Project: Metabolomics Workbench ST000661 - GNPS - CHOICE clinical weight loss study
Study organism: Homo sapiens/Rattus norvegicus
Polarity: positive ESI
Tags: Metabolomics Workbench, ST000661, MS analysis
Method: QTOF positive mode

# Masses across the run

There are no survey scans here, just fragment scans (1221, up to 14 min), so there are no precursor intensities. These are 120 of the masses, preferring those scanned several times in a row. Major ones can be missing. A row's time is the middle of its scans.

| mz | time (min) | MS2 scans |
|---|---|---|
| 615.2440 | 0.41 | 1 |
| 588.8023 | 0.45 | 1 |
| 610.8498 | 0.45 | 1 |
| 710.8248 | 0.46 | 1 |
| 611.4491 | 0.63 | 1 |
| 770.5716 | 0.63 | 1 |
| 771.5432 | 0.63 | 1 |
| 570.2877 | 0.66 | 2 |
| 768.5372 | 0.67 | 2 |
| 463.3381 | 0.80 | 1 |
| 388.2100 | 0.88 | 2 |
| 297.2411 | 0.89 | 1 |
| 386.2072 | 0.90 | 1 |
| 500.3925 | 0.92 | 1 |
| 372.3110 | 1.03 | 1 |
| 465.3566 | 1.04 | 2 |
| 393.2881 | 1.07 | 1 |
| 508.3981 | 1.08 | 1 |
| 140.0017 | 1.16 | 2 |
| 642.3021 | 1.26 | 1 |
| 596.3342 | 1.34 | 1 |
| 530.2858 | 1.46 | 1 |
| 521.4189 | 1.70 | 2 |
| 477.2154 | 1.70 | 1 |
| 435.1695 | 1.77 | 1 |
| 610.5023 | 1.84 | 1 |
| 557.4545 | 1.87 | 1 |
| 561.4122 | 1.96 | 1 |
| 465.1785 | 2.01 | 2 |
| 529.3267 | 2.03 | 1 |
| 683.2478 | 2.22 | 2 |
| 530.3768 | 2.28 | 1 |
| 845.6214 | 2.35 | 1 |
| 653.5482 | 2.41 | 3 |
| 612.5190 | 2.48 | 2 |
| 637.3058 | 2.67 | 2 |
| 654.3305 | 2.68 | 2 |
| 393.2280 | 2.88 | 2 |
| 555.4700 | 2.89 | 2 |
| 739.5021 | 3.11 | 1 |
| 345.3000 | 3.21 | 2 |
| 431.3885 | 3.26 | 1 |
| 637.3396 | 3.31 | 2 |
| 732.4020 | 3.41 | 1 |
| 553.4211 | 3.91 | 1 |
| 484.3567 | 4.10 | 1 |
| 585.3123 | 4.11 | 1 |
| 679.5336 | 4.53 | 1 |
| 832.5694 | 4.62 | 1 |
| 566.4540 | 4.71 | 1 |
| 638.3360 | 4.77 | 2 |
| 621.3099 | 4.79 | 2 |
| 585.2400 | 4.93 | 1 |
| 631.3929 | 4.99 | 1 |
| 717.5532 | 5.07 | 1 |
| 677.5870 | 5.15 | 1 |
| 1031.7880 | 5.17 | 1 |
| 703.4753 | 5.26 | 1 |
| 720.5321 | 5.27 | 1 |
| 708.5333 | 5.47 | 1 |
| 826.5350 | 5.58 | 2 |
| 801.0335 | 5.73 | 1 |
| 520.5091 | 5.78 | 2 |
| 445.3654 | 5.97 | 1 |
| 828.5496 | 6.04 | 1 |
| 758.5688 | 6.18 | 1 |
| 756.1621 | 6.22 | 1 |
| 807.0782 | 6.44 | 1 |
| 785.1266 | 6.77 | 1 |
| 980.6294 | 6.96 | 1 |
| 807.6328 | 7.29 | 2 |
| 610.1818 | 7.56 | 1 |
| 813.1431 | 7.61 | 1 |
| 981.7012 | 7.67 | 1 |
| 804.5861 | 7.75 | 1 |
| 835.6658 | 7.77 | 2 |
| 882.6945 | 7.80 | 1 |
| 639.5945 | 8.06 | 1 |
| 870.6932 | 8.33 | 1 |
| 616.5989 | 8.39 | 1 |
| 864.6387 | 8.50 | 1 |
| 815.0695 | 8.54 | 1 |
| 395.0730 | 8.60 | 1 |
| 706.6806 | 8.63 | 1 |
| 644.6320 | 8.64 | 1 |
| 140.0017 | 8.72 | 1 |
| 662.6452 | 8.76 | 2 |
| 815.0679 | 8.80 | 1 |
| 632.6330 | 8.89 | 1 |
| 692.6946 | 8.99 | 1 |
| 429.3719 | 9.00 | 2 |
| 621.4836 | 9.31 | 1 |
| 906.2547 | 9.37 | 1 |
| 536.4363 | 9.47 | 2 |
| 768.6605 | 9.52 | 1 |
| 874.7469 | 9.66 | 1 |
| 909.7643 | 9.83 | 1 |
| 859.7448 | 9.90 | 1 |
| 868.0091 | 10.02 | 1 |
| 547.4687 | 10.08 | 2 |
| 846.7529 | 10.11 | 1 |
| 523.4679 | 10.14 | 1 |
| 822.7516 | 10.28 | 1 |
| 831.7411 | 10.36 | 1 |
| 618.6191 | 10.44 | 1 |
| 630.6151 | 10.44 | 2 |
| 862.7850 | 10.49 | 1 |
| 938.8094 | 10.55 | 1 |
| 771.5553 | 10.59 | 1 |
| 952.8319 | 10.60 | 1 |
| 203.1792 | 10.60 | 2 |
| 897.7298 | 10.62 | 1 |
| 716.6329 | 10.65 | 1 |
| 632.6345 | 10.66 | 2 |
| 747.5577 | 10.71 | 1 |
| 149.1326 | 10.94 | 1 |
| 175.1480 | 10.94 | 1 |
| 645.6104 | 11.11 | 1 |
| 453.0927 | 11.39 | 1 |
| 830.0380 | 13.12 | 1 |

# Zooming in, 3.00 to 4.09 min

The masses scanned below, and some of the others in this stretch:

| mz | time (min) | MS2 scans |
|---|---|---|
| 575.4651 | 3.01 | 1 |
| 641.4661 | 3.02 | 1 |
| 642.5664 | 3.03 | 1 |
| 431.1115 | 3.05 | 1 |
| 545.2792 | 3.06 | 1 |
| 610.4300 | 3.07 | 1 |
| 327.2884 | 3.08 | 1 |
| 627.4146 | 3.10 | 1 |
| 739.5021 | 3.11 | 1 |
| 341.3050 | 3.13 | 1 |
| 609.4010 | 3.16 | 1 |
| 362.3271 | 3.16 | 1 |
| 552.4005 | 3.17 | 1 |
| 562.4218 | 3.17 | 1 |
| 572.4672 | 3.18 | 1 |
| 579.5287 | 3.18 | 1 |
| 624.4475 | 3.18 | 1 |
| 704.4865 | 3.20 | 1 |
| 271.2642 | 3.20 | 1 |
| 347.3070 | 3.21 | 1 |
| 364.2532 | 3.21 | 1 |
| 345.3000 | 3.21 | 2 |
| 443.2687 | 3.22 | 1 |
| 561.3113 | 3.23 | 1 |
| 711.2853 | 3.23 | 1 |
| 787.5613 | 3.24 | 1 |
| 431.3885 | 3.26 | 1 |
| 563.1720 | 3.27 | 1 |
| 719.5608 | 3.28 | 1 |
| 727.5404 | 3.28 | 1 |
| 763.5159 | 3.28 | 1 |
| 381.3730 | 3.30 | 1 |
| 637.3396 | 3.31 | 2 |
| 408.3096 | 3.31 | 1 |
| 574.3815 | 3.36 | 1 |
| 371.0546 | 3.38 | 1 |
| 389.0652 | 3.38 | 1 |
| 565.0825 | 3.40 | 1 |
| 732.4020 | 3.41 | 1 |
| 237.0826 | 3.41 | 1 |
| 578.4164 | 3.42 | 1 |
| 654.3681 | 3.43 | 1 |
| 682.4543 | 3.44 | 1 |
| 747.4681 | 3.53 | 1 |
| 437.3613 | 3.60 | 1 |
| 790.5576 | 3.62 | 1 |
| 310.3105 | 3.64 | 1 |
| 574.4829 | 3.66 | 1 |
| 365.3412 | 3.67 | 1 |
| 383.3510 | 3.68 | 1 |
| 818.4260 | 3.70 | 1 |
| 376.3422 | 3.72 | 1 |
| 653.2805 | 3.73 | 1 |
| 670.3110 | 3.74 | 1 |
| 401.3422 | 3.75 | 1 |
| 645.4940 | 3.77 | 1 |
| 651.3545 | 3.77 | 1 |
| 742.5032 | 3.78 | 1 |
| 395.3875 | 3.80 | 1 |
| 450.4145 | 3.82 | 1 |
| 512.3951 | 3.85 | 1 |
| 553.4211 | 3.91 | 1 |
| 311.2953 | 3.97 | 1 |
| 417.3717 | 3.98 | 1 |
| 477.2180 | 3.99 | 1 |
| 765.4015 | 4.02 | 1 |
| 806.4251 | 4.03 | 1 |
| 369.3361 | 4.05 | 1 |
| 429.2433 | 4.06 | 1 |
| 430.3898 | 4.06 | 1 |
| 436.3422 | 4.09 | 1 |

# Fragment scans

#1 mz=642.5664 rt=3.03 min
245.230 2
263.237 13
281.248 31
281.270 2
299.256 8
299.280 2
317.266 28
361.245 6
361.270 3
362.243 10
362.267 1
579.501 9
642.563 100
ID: Ion formula probably C38H76NO6+. Estimated probability 0.62.
Chance of each structure for C38H72O6 [M+NH4]+:
4,7-di(decanoyloxy)octyl decanoate, CCCCCCCCCC(=O)OCCCC(CCC(C)OC(=O)CCCCCCCCC)OC(=O)CCCCCCCCC (0.07)
octyl 9,10-di(hexanoyloxy)octadecanoate, CCCCCCCCOC(=O)CCCCCCCC(OC(=O)CCCCC)C(CCCCCCCC)OC(=O)CCCCC (0.04)
other (0.89)
Peak assignments:
642.563 C38H76NO6+ precursor
579.501 C36H67O5+
281.248 C18H33O2+
263.237 C18H31O+

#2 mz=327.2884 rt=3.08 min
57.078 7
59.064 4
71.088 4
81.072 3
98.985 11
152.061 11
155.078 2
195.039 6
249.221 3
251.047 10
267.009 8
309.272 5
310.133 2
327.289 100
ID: Ion formula probably C20H39O3+. This spectrum alone may not be enough to confirm it.

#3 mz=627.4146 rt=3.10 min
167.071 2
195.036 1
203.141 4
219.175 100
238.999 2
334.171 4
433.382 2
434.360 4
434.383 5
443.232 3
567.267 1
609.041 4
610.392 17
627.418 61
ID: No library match. Candidate ion formulas, none certain: C32H59N4O6S+, score 0.14. Precursor loses NH3 to 610.392.

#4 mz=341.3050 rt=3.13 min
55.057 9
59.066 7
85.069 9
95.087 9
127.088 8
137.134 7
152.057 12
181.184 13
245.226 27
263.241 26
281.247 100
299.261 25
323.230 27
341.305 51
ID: Ion formula probably C21H41O3+. This scan alone may not settle the call. Estimated probability 0.87.
Chance of each structure:
propan-2-yl 8-(3-octyloxiran-2-yl)octanoate, CCCCCCCCC1OC1CCCCCCCC(=O)OC(C)C as [M+H]+ (0.05)
propan-2-yl 2-pentadecan-2-yloxirane-2-carboxylate, CCCCCCCCCCCCCC(C)C1(C(=O)OC(C)C)CO1 as [M+H]+ (0.03)
CC(COCCOC(C)C)CC(=O)CC1CC(C)(C)CC(C)(C)C1 as [M+H]+ (0.03)
propyl 9,10-dihydroxyoctadecanoate, CCCCCCCCC(O)C(O)CCCCCCCC(=O)OCCC as [M+H-H2O]+ (0.03)
other (0.86)
Peak assignments:
341.305 C21H41O3+ precursor
281.247 C18H33O2+ (C3H8O lost)
245.226 C18H29+

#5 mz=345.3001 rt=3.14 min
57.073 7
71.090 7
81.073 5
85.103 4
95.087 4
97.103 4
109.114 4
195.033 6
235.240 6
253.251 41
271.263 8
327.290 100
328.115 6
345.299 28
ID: Tentatively the lipid MG 17:0 (C20H40O4, [M+H]+). This scan alone may not settle the call. Estimated probability 0.67.
Peak assignments:
345.299 C20H41O4+ precursor
327.290 C20H39O3+ (H2O lost)
271.263 C17H35O2+ (C3H6O2 lost)
253.251 C17H33O+ (C3H8O3 lost)

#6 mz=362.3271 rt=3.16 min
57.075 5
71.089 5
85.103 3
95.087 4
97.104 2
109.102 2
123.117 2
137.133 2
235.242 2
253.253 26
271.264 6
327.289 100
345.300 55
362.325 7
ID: Appears at about the same time as scan 5, and together they fit one molecule, C20H40O4, as [M+H]+ there and [M+NH4]+ here. Probably MG 17:0, C20H40O4, as [M+NH4]+. Estimated probability 0.83.
Peak assignments:
362.325 C20H44NO4+ precursor
345.300 C20H41O4+ (NH3 lost)
327.289 C20H39O3+ (H2O + NH3 lost)
271.264 C17H35O2+ (C3H9NO2 lost)
253.253 C17H33O+

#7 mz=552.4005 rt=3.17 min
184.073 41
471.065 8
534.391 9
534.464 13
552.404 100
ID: Probably LPC 20:0, C28H58NO7P, as [M+H]+. Estimated probability 0.78.
Peak assignments:
552.404 C28H59NO7P+ precursor
534.391 C28H57NO6P+ (H2O lost)
184.073 C5H15NO4P+

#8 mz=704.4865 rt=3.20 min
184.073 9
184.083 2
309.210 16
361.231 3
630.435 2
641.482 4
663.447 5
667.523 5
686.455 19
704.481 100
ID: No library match. Candidate ion formulas, none certain: C44H66NO6+, score 0.13.

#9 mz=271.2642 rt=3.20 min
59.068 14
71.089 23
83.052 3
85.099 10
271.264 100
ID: Ion formula probably C17H35O2+.

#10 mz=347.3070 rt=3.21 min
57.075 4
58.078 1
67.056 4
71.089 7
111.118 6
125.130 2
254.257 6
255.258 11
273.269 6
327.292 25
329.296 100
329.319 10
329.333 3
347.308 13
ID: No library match. Candidate ion formulas, none certain: C22H39N2O+, score 0.46; C20H44O2P+, score 0.13. Precursor loses H2O to 329.296. By mass alone: 111.118 C8H15+.

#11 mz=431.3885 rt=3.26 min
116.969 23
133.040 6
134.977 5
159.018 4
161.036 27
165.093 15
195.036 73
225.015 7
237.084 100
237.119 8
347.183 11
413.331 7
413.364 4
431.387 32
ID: Ion formula probably C29H51O2+. Some main peaks are unassigned, so the spectrum may be mixed.

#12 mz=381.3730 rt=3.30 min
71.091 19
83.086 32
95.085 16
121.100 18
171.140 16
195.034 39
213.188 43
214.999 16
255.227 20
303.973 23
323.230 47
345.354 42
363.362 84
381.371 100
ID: Tentatively the lipid FA 25:1 (C25H48O2, [M+H]+).

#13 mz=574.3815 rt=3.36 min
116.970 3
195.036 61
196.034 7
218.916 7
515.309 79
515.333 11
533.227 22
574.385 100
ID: Ion formula probably C28H58NNaO7P+. Estimated probability 0.75. Likely class: Glycerophospholipids.
Peak assignments:
574.385 C28H58NNaO7P+ precursor
515.309 C25H49NaO7P+ (C3H9N lost)
196.034 C3H12NNaO5P+

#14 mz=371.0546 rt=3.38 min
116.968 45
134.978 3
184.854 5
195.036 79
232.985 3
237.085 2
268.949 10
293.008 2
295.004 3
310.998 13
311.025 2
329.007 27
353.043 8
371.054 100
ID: Likely metal adduct ion. Estimated probability 0.78.

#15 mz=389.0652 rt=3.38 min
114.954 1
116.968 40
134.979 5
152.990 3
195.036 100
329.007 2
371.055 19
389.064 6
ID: The ion at 195.036 would be the monomer if this is a proton-bound dimer. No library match. No confident formula. Precursor loses H2O to 371.055.

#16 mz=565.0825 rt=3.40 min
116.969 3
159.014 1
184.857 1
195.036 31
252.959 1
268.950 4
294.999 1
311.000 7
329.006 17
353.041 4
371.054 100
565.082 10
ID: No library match. Candidate ion formulas, none certain: C16H27N2O16P2+, score 0.27.

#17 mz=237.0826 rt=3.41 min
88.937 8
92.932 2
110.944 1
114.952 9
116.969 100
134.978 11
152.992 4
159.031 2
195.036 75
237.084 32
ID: Likely inorganic or metal-containing ion. Estimated probability 0.93.

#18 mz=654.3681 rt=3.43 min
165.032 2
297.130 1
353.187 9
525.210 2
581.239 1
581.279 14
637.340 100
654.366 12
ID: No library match. No confident formula.

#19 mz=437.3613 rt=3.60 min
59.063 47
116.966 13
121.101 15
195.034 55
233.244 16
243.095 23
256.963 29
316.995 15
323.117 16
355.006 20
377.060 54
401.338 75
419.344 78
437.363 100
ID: Ion formula probably C27H49O4+.

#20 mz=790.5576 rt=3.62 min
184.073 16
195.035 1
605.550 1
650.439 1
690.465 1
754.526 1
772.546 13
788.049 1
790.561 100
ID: Ion formula probably C42H81NO10P+. Estimated probability 0.90. Likely class: Glycerophospholipids.
Peak assignments:
790.561 C42H81NO10P+ precursor
772.546 C42H79NO9P+ (H2O lost)
650.439 C33H65NO9P+
184.073 C5H15NO4P+

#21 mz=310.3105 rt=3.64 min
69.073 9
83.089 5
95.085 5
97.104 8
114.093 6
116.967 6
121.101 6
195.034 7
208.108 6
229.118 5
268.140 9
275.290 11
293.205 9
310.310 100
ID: Ion formula probably C20H40NO+.

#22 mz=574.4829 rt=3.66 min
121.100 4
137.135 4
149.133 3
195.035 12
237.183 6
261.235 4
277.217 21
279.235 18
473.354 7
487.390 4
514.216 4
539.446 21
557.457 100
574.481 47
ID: The ion is C36H64NO4+. This scan alone may not settle the call. Estimated probability 0.92.
Peak assignments:
574.481 C36H64NO4+ precursor
557.457 C36H61O4+ (NH3 lost)
539.446 C36H59O3+ (H2O + NH3 lost)
277.217 C18H29O2+

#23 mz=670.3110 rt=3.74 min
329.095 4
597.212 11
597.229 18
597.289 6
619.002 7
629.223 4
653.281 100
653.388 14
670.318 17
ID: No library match. Candidate ion formulas, none certain: C43H44NO6+, score 0.08.

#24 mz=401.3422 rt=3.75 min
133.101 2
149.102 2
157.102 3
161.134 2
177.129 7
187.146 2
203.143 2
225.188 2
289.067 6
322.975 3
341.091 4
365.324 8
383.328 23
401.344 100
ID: The ion is C27H45O2+. This scan alone may not settle the call.

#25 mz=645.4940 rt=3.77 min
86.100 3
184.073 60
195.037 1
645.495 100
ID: Probably SM 30:2;O2, C35H69N2O6P, as [M+H]+. Estimated probability 0.82.
Peak assignments:
645.495 C35H70N2O6P+ precursor
184.073 C5H15NO4P+

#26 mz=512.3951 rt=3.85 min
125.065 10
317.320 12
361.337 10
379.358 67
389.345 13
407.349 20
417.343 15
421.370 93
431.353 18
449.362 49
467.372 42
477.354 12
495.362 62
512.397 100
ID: C29H54NO6+; most likely C29H50O6 as [M+NH4]+. No structure assigned. Estimated probability 0.85.
Peak assignments:
512.397 C29H54NO6+ precursor
467.372 C28H51O5+ (CH3NO lost)
449.362 C28H49O4+ (CH5NO2 lost)
431.353 C28H47O3+
421.370 C27H49O3+ (C2H5NO3 lost)
379.358 C25H47O2+
317.320 C23H41+

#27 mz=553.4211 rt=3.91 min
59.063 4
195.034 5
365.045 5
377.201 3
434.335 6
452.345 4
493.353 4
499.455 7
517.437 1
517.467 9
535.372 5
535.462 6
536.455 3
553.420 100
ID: Ion formula probably C31H57N2O6+. This ion alone may not settle the call.

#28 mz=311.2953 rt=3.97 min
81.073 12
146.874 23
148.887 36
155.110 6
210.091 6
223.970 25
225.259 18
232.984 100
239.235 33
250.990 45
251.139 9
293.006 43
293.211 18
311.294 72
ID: Ion formula probably C20H39O2+. This scan alone may not settle the call. Some main peaks are unassigned, so the spectrum may be mixed.

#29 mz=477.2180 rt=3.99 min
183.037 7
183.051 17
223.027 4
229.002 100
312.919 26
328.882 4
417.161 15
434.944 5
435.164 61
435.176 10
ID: Ion formula probably C22H39O7P2+. This scan alone may not settle the call. Estimated probability 0.69.
Peak assignments:
417.161 C19H31O6P2+ (C3H8O lost)
229.002 C5H11O6P2+

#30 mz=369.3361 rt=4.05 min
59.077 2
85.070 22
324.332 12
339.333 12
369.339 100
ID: Ion formula probably C23H45O3+. This scan alone may not settle the call.

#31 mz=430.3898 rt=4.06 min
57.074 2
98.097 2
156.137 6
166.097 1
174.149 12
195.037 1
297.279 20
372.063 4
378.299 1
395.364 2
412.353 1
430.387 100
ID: C25H52NO4+; most likely C25H51NO4 as [M+H]+. No structure assigned. Estimated probability 0.95. Likely class: Fatty Acyls.
Chance of each structure for C25H51NO4 [M+H]+:
CCCCCCCCCCCCCCCC(=O)OC(C)CN(CC(C)O)CC(C)O (in silico) (0.17)
other (0.83)
Peak assignments:
430.387 C25H52NO4+ precursor
297.279 C19H37O2+
174.149 C9H20NO2+
98.097 C6H12N+

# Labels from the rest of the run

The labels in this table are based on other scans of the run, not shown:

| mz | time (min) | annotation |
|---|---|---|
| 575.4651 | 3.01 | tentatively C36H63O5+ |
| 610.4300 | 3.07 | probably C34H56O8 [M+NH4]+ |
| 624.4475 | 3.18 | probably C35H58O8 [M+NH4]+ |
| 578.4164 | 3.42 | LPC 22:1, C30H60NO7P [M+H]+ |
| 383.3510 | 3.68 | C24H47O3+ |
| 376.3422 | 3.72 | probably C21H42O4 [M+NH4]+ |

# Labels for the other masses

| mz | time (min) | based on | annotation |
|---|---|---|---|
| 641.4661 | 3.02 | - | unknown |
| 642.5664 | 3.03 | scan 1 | tentatively C38H76NO6+ |
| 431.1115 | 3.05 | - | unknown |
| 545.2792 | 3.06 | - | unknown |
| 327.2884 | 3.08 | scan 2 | tentatively C20H39O3+ |
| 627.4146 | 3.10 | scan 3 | unknown |
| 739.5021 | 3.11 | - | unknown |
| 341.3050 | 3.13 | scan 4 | tentatively C21H41O3+ |
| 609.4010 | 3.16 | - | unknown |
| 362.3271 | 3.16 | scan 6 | likely MG 17:0, C20H40O4 [M+NH4]+ |
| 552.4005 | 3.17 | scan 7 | likely LPC 20:0, C28H58NO7P [M+H]+ |
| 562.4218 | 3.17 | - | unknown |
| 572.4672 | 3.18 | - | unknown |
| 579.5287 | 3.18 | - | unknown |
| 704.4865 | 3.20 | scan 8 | unknown |
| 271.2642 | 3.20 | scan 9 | tentatively C17H35O2+ |
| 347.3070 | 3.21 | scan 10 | unknown |
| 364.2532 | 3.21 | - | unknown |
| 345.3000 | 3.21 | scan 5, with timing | probably [M+H]+ of the molecule that gives 362.3271 (likely MG 17:0) |
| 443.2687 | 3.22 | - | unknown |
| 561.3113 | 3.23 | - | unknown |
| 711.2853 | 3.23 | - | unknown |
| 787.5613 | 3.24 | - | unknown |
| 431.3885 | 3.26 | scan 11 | tentatively C29H51O2+ (the spectrum may be mixed) |
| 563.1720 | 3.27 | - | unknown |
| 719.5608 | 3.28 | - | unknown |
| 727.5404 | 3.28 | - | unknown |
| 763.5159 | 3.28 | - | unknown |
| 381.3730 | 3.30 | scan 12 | tentatively FA 25:1, C25H48O2 [M+H]+ |
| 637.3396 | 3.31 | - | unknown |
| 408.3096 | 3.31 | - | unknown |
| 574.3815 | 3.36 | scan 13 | tentatively C28H58NNaO7P+ |
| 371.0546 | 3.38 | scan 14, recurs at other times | probably a metal adduct ion (perhaps background, or a peak's tail) |
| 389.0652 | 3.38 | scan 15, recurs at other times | unknown (perhaps background, or a peak's tail) |
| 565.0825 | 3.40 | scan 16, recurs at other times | unknown (perhaps background, or a peak's tail) |
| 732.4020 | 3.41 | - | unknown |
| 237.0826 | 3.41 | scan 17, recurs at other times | probably an inorganic or metal-containing ion (perhaps background, or a peak's tail) |
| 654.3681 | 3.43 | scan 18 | unknown |
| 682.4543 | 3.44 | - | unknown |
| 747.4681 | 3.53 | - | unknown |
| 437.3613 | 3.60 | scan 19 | tentatively C27H49O4+ |
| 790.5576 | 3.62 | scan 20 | tentatively C42H81NO10P+ |
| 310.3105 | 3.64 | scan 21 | tentatively C20H40NO+ |
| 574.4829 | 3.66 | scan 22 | probably C36H64NO4+ |
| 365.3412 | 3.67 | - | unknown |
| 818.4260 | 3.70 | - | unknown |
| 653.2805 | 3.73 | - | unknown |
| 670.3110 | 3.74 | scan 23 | unknown |
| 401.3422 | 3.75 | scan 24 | probably C27H45O2+ |
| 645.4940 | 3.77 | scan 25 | likely SM 30:2;O2, C35H69N2O6P [M+H]+ |
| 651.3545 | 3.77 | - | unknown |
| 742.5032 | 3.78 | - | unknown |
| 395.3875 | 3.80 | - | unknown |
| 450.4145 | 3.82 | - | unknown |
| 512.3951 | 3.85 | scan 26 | probably C29H50O6 [M+NH4]+ |
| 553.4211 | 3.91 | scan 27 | tentatively C31H57N2O6+ |
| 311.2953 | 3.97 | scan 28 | tentatively C20H39O2+ (the spectrum may be mixed) |
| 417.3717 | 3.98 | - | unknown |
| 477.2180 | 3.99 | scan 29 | tentatively C22H39O7P2+ |
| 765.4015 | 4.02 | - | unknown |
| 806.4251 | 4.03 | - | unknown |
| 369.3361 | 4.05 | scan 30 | tentatively C23H45O3+ |
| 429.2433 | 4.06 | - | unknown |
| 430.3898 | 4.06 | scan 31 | probably C25H51NO4 [M+H]+ |
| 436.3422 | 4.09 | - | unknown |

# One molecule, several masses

- At 3.16 min, 2 masses probably come from one molecule, likely MG 17:0 (C20H40O4): 362.3271 [M+NH4]+ and 345.3000 [M+H]+.